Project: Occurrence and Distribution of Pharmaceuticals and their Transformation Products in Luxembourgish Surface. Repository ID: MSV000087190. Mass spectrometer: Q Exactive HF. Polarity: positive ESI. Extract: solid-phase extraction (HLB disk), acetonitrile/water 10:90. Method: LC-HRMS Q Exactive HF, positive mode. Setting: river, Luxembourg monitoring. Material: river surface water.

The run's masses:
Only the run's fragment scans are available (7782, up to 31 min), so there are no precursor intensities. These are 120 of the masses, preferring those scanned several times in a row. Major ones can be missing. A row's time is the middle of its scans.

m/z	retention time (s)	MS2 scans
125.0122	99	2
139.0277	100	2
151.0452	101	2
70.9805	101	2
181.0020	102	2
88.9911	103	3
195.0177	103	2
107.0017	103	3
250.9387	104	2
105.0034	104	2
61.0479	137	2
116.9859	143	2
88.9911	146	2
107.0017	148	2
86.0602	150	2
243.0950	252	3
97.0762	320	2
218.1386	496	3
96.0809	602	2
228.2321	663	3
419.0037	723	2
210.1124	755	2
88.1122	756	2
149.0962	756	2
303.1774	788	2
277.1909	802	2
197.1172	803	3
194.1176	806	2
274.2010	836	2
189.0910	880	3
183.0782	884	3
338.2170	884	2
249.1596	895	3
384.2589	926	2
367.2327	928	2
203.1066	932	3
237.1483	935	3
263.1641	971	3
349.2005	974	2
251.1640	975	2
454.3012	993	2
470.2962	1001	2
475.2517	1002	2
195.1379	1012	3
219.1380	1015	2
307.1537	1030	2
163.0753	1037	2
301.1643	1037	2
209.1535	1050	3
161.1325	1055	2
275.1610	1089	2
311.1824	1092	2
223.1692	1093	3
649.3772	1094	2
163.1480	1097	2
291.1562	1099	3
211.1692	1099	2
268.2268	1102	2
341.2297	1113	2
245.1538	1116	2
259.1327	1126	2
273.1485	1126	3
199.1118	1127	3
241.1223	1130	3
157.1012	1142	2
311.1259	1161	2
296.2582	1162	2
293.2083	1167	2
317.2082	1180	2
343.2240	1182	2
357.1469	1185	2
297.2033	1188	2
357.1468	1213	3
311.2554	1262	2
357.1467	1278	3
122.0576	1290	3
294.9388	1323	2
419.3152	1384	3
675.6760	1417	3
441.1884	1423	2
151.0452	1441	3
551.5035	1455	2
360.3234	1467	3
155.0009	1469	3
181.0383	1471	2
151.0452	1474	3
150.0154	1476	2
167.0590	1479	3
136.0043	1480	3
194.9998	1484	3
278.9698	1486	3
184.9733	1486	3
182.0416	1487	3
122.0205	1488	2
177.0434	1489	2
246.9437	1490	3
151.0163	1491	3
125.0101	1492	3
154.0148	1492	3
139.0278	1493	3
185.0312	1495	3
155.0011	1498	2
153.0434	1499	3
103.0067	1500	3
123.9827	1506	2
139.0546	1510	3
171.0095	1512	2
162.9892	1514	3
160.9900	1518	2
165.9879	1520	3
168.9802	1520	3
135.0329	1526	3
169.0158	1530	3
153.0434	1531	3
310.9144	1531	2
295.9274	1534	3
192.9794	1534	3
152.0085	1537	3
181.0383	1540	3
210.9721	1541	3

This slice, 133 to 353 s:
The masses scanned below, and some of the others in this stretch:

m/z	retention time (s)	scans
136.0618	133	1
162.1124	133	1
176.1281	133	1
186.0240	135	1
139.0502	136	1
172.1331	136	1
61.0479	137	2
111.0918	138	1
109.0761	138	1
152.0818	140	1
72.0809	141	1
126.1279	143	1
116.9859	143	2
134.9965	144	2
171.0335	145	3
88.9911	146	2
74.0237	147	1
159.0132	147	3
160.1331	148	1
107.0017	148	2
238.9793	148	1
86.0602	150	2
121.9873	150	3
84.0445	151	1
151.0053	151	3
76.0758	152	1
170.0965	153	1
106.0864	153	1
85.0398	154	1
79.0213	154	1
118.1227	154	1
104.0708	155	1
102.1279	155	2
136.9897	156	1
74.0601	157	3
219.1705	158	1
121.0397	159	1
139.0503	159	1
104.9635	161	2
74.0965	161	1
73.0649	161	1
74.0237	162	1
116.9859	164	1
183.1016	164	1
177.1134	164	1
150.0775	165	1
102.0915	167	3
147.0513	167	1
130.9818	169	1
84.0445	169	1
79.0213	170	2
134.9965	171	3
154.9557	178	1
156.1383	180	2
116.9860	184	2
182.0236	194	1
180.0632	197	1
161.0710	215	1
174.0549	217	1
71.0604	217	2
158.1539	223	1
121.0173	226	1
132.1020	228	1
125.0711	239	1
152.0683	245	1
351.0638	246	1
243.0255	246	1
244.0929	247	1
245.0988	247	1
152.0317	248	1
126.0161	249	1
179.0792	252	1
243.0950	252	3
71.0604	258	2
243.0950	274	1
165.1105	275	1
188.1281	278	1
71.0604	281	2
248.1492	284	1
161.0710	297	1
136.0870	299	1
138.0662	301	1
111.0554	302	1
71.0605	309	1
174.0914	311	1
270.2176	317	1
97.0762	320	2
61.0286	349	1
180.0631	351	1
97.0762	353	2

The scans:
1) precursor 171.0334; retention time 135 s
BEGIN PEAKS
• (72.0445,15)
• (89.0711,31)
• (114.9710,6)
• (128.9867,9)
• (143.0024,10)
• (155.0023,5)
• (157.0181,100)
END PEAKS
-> Probably not a sample metabolite as such: calcium adduct ion, CaC7H10NNa+.

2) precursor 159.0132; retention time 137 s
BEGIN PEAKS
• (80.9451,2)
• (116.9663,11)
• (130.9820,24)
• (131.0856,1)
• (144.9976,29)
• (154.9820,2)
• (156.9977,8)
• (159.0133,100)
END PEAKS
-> Neutral losses: C2H4 to 130.9820, C3H6 to 116.9663. No formula scored well. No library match.

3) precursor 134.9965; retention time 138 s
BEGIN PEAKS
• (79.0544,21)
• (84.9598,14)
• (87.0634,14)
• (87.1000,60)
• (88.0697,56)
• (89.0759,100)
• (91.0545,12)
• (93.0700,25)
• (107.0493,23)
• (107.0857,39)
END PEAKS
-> No formula scored well. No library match.

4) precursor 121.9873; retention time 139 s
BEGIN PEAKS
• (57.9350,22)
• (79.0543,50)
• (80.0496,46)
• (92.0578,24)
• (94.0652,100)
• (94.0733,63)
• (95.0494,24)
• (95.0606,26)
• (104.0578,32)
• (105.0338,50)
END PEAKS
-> No formula scored well. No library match.

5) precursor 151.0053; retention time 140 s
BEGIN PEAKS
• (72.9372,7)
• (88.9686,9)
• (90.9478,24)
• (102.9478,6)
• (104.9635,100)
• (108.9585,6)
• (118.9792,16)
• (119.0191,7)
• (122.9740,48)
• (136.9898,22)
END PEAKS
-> Likely inorganic or metal-containing ion.

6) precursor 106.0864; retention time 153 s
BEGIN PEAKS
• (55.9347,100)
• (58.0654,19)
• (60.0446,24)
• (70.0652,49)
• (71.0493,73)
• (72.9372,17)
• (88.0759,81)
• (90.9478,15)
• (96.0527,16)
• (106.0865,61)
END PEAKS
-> Likely formula C4H11NO2 ([M+H]+, ion C4H12NO2+).
Peak formulas, by exact mass: 58.0654 C3H8N+ | 60.0446 C2H6NO+ | 70.0652 C4H8N+ | 71.0493 C4H7O+ | 88.0759 C4H10NO+ | 106.0865 C4H12NO2+ (precursor)
Candidates for C4H11NO2 [M+H]+, with the chance of each: 10% 2-aminobutane-1,4-diol, NC(CO)CCO | 10% 2-Amino-2-methyl-1,3-propanediol, CC(N)(CO)CO | 5% 3-aminobutane-1,2-diol, CC(N)C(O)CO | 4% Threoninol, CC(O)C(N)CO | 4% 2-aminobutane-1,1-diol, CCC(N)C(O)O | 67% other

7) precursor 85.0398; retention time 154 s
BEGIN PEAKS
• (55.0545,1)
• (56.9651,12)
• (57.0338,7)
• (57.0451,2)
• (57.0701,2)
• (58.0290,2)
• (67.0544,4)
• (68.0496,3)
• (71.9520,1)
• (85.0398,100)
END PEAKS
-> Neutral losses: HCN to 58.0290, CO to 57.0451. Small ions: 58.0290 C2H4NO+, 57.0451 C2H5N2+, 57.0338 C3H5O+. No formula scored well. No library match.

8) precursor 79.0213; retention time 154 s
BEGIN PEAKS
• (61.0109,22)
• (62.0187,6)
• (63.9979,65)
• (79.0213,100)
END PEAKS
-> C2H6OS, seen as [M+H]+; assigned to Dimethyl sulfoxide, C[S+](C)[O-].
Peak formulas, by exact mass: 61.0109 C2H5S+ | 79.0213 C2H7OS+ (precursor)
Candidates for C2H6OS [M+H]+, with the chance of each: 90% Dimethyl sulfoxide, C[S+](C)[O-] | 10% other

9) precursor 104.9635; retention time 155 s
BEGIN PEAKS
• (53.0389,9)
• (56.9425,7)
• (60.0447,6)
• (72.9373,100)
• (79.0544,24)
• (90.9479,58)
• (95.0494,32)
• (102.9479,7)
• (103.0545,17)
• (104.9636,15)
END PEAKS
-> Probably not a sample metabolite as such: iron adduct ion, FeCH5O2+.

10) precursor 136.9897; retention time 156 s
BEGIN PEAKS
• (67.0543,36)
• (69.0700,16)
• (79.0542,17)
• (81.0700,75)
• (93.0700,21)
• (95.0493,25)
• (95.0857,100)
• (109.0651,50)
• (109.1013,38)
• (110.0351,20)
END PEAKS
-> No formula scored well. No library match.

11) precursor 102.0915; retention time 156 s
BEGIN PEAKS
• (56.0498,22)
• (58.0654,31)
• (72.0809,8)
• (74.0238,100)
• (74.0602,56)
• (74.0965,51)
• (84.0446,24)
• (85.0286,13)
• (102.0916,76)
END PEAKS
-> Composition C5H12NO+; not identified further.
Peak formulas, by exact mass: 56.0498 C3H6N+ | 58.0654 C3H8N+ | 72.0809 C4H10N+ | 74.0602 C3H8NO+ | 74.0965 C4H12N+ | 102.0916 C5H12NO+ (precursor)

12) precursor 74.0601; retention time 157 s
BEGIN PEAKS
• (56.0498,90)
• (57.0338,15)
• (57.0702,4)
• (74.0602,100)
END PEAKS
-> Likely formula C3H7NO ([M+H]+, ion C3H8NO+).
Peak formulas, by exact mass: 56.0498 C3H6N+ | 57.0338 C3H5O+ | 74.0602 C3H8NO+ (precursor)
Candidates for C3H7NO [M+H]+, with the chance of each: 28% Aminoacetone, CC(=O)CN | 72% other

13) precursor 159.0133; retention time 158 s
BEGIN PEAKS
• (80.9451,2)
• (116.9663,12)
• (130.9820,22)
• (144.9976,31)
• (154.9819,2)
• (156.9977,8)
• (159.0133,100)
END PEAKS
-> Neutral losses: C2H4 to 130.9820, C3H6 to 116.9663. No formula scored well. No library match.

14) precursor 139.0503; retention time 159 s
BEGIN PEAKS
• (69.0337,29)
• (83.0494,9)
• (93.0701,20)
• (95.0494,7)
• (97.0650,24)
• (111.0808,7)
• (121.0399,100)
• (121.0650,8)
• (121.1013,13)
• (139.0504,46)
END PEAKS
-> [M+H]+ of C6H6N2O2; best candidate, uncertain: Urocanic acid, O=C(O)C=Cc1cnc[nH]1.
Peak formulas, by exact mass: 69.0337 C4H5O+ | 83.0494 C5H7O+ | 121.0399 C6H5N2O+ | 139.0504 C6H7N2O2+ (precursor)
Candidates for C6H6N2O2 [M+H]+, with the chance of each: 63% Urocanic acid, O=C(O)C=Cc1cnc[nH]1 | 37% other

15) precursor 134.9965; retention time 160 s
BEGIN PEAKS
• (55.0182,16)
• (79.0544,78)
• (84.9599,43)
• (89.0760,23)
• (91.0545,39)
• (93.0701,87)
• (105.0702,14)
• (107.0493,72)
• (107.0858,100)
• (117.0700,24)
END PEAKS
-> Small ions: 55.0182 C3H3O+. No formula scored well. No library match.

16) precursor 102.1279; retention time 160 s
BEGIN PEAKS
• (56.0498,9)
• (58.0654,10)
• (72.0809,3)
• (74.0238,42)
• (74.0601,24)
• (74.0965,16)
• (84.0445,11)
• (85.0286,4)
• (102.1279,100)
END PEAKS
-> Likely formula C6H15N ([M+H]+, ion C6H16N+).

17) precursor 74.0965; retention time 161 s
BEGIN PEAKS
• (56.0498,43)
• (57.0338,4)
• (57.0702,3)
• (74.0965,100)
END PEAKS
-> Tentative composition C4H12N+. May be an in-source fragment.

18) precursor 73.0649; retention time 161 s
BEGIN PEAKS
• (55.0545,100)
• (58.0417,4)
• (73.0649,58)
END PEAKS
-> Likely formula C4H8O ([M+H]+, ion C4H9O+). Class: Organooxygen compounds.
Peak formulas, by exact mass: 55.0545 C4H7+ | 73.0649 C4H9O+ (precursor)
Candidates for C4H8O [M+H]+, with the chance of each: 47% Butanone, CCC(C)=O | 11% 2-methylpropanal, CC(C)C=O | 42% other

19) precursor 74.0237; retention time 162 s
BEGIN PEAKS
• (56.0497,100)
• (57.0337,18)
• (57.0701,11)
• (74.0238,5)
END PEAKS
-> Composition C2H4NO2+; not identified further. May be an in-source fragment.

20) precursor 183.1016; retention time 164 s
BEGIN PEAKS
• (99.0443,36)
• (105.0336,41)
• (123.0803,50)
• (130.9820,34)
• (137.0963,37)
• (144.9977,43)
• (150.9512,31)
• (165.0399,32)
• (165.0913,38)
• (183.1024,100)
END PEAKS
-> Likely formula C10H14O3 ([M+H]+, ion C10H15O3+).
Peak formulas, by exact mass: 99.0443 C5H7O2+ | 105.0336 C7H5O+ | 123.0803 C8H11O+ | 137.0963 C9H13O+ | 165.0913 C10H13O2+ | 183.1024 C10H15O3+ (precursor)

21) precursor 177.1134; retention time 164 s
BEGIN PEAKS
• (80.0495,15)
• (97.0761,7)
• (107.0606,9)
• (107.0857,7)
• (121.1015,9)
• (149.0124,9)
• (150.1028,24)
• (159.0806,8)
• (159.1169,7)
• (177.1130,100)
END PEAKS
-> Likely formula C9H12N4 ([M+H]+, ion C9H13N4+).
Peak formulas, by exact mass: 80.0495 C5H6N+ | 97.0761 C5H9N2+ | 107.0606 C6H7N2+ | 150.1028 C8H12N3+ | 177.1130 C9H13N4+ (precursor)
Candidates for C9H12N4 [M+H]+, with the chance of each: 37% 2-[bis(1-cyanoethyl)amino]propanenitrile, CC(C#N)N(C(C)C#N)C(C)C#N | 63% other

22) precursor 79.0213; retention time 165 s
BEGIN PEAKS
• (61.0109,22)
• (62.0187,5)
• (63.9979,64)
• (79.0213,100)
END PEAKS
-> C2H6OS, seen as [M+H]+; assigned to Dimethyl sulfoxide, C[S+](C)[O-].
Peak formulas, by exact mass: 61.0109 C2H5S+ | 79.0213 C2H7OS+ (precursor)
Candidates for C2H6OS [M+H]+, with the chance of each: 90% Dimethyl sulfoxide, C[S+](C)[O-] | 10% other

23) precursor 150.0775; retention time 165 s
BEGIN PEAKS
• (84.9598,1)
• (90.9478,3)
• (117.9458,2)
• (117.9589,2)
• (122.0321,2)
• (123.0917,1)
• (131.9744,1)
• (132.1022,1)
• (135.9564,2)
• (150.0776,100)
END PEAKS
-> Tentative composition C6H8N5+.

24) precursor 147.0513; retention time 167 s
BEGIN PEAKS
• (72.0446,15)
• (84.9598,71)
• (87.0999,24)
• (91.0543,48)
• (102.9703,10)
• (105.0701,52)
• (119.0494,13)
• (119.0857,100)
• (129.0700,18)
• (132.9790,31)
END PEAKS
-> Small ions: 72.0446 C3H6NO+. No formula scored well. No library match.

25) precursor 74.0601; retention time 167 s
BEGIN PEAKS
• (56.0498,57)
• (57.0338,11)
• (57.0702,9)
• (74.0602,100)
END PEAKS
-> Likely formula C3H7NO ([M+H]+, ion C3H8NO+).
Peak formulas, by exact mass: 56.0498 C3H6N+ | 57.0338 C3H5O+ | 74.0602 C3H8NO+ (precursor)
Candidates for C3H7NO [M+H]+, with the chance of each: 28% Aminoacetone, CC(=O)CN | 72% other

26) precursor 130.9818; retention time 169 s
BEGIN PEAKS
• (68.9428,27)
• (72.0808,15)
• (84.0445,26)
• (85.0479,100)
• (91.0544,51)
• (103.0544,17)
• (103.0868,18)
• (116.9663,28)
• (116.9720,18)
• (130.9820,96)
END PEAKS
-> No formula scored well. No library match.

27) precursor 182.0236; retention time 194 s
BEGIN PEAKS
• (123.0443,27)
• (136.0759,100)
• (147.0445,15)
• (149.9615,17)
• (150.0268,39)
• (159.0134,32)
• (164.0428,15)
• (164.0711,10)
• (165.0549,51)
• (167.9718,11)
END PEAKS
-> Probably not a sample metabolite as such: iron adduct ion, FeC4H14O4+. This scan alone may not settle the call.

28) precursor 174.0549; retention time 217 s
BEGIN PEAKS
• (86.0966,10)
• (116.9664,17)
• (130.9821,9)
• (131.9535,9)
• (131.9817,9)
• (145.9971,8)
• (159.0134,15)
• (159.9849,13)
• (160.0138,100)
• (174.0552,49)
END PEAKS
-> No formula scored well. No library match.

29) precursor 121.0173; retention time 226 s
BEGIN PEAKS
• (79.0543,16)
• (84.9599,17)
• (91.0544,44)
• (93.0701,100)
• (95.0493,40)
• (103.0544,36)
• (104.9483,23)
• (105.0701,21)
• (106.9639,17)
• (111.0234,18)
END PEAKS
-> No formula scored well. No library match.

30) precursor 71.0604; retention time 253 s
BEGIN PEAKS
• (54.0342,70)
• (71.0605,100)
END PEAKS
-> Tentatively Aminopropionitrile, N#CCCN or a related isomer (C3H6N2, [M+H]+). Class: Organonitrogen compounds.
Peak formulas, by exact mass: 54.0342 C3H4N+ | 71.0605 C3H7N2+ (precursor)
Candidates for C3H6N2 [M+H]+, with the chance of each: 48% Aminopropionitrile, N#CCCN | 52% other

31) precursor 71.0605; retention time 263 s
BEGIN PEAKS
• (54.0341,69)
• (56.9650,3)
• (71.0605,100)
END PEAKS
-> Tentatively Aminopropionitrile, N#CCCN or a related isomer (C3H6N2, [M+H]+). Class: Organonitrogen compounds.
Peak formulas, by exact mass: 54.0341 C3H4N+ | 71.0605 C3H7N2+ (precursor)
Candidates for C3H6N2 [M+H]+, with the chance of each: 48% Aminopropionitrile, N#CCCN | 52% other

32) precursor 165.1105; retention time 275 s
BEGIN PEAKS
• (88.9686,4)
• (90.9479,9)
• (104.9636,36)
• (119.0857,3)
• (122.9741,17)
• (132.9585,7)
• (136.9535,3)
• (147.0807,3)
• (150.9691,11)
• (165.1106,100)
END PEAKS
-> No formula scored well. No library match.

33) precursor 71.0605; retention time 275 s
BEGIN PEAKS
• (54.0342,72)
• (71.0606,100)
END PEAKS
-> Tentatively Aminopropionitrile, N#CCCN or a related isomer (C3H6N2, [M+H]+). Class: Organonitrogen compounds.
Peak formulas, by exact mass: 54.0342 C3H4N+ | 71.0606 C3H7N2+ (precursor)
Candidates for C3H6N2 [M+H]+, with the chance of each: 48% Aminopropionitrile, N#CCCN | 52% other

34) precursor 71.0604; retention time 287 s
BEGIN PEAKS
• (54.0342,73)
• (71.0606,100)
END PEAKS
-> Likely formula C3H6N2 ([M+H]+, ion C3H7N2+). Class: Organonitrogen compounds.
Peak formulas, by exact mass: 54.0342 C3H4N+ | 71.0606 C3H7N2+ (precursor)
Candidates for C3H6N2 [M+H]+, with the chance of each: 49% Aminopropionitrile, N#CCCN | 4% 3-iminoprop-1-en-2-amine, C=C(N)C=N | 3% 2-Imidazoline, C1=NCCN1 | 44% other

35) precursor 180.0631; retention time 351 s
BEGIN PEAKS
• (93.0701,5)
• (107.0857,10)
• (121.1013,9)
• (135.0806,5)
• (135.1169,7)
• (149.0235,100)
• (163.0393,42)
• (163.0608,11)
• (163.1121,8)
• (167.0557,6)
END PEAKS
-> Tentative composition C7H11NNaO3+. Another ion of the same compound would help confirm this. Some main peaks are unassigned, so the spectrum may be mixed.

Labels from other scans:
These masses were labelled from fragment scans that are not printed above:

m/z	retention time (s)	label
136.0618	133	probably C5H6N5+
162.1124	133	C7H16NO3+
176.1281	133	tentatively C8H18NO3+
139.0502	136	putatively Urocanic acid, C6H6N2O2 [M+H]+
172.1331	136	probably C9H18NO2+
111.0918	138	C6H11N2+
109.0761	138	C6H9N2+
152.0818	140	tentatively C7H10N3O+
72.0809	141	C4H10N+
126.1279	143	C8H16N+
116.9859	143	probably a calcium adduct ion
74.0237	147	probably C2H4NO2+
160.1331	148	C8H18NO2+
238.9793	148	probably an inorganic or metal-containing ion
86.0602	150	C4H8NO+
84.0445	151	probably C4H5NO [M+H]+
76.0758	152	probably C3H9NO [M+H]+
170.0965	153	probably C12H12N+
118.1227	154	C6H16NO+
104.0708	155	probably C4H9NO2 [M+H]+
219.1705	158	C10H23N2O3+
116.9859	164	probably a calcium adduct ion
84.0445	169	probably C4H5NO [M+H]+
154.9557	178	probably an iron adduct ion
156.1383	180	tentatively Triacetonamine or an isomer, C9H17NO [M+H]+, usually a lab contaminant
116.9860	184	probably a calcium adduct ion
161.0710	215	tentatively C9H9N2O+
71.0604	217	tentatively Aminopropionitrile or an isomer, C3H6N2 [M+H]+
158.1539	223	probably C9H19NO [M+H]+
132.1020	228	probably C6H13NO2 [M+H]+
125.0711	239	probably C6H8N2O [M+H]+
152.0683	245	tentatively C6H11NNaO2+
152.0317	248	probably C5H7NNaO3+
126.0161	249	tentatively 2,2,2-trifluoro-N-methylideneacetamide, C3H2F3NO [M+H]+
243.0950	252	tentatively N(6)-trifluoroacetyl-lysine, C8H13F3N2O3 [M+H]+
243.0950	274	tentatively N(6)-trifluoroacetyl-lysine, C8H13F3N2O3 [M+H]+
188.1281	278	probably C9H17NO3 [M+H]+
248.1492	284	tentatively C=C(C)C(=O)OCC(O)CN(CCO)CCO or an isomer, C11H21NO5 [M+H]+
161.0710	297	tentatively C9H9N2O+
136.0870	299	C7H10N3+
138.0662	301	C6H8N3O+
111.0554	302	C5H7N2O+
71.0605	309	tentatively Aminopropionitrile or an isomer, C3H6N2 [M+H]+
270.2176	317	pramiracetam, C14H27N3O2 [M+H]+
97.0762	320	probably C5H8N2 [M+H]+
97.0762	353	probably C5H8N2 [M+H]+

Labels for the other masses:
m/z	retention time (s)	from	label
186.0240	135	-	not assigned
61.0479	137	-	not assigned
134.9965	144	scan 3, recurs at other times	not assigned (perhaps background, or a peak's tail)
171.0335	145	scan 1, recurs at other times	probably a calcium adduct ion (perhaps background, or a peak's tail)
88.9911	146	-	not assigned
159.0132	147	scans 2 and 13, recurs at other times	not assigned (perhaps background, or a peak's tail)
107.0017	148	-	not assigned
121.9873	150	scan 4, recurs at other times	not assigned (perhaps background, or a peak's tail)
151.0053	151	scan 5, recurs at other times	probably an inorganic or metal-containing ion (perhaps background, or a peak's tail)
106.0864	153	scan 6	probably C4H11NO2 [M+H]+
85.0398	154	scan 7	not assigned
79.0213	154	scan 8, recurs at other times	Dimethyl sulfoxide, C2H6OS [M+H]+, usually a lab contaminant (perhaps background, or a peak's tail)
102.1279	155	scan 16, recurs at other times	probably C6H15N [M+H]+ (perhaps background, or a peak's tail)
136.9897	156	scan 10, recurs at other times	not assigned (perhaps background, or a peak's tail)
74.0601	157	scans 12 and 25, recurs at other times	probably C3H7NO [M+H]+ (perhaps background, or a peak's tail)
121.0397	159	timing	probably [M+H-H2O]+ of the molecule that gives 139.0503 (tentatively Urocanic acid)
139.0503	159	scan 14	tentatively Urocanic acid, C6H6N2O2 [M+H]+
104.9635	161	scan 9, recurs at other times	probably an iron adduct ion (perhaps background, or a peak's tail)
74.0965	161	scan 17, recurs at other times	tentatively C4H12N+ (perhaps background, or a peak's tail)
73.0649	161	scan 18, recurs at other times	probably C4H8O [M+H]+ (perhaps background, or a peak's tail)
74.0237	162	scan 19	probably C2H4NO2+
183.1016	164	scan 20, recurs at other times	probably C10H14O3 [M+H]+ (perhaps background, or a peak's tail)
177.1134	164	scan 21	probably C9H12N4 [M+H]+
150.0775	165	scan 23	tentatively C6H8N5+
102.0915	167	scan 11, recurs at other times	C5H12NO+ (perhaps background, or a peak's tail)
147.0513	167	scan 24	not assigned
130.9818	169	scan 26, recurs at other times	not assigned (perhaps background, or a peak's tail)
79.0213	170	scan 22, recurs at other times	Dimethyl sulfoxide, C2H6OS [M+H]+, usually a lab contaminant (perhaps background, or a peak's tail)
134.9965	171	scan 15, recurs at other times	not assigned (perhaps background, or a peak's tail)
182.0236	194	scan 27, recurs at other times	probably an iron adduct ion (perhaps background, or a peak's tail)
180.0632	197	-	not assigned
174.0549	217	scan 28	not assigned
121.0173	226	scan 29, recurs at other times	not assigned (perhaps background, or a peak's tail)
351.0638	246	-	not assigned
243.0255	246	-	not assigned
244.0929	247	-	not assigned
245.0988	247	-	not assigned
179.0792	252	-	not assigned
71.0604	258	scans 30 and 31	tentatively Aminopropionitrile or an isomer, C3H6N2 [M+H]+
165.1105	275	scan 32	not assigned
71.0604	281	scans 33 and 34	tentatively Aminopropionitrile or an isomer, C3H6N2 [M+H]+
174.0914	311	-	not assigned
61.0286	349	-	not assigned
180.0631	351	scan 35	tentatively C7H11NNaO3+ (the spectrum may be mixed)

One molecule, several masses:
- At 159 s, 2 masses probably come from one molecule, tentatively Urocanic acid (C6H6N2O2): 139.0503 [M+H]+ and 121.0397 [M+H-H2O]+.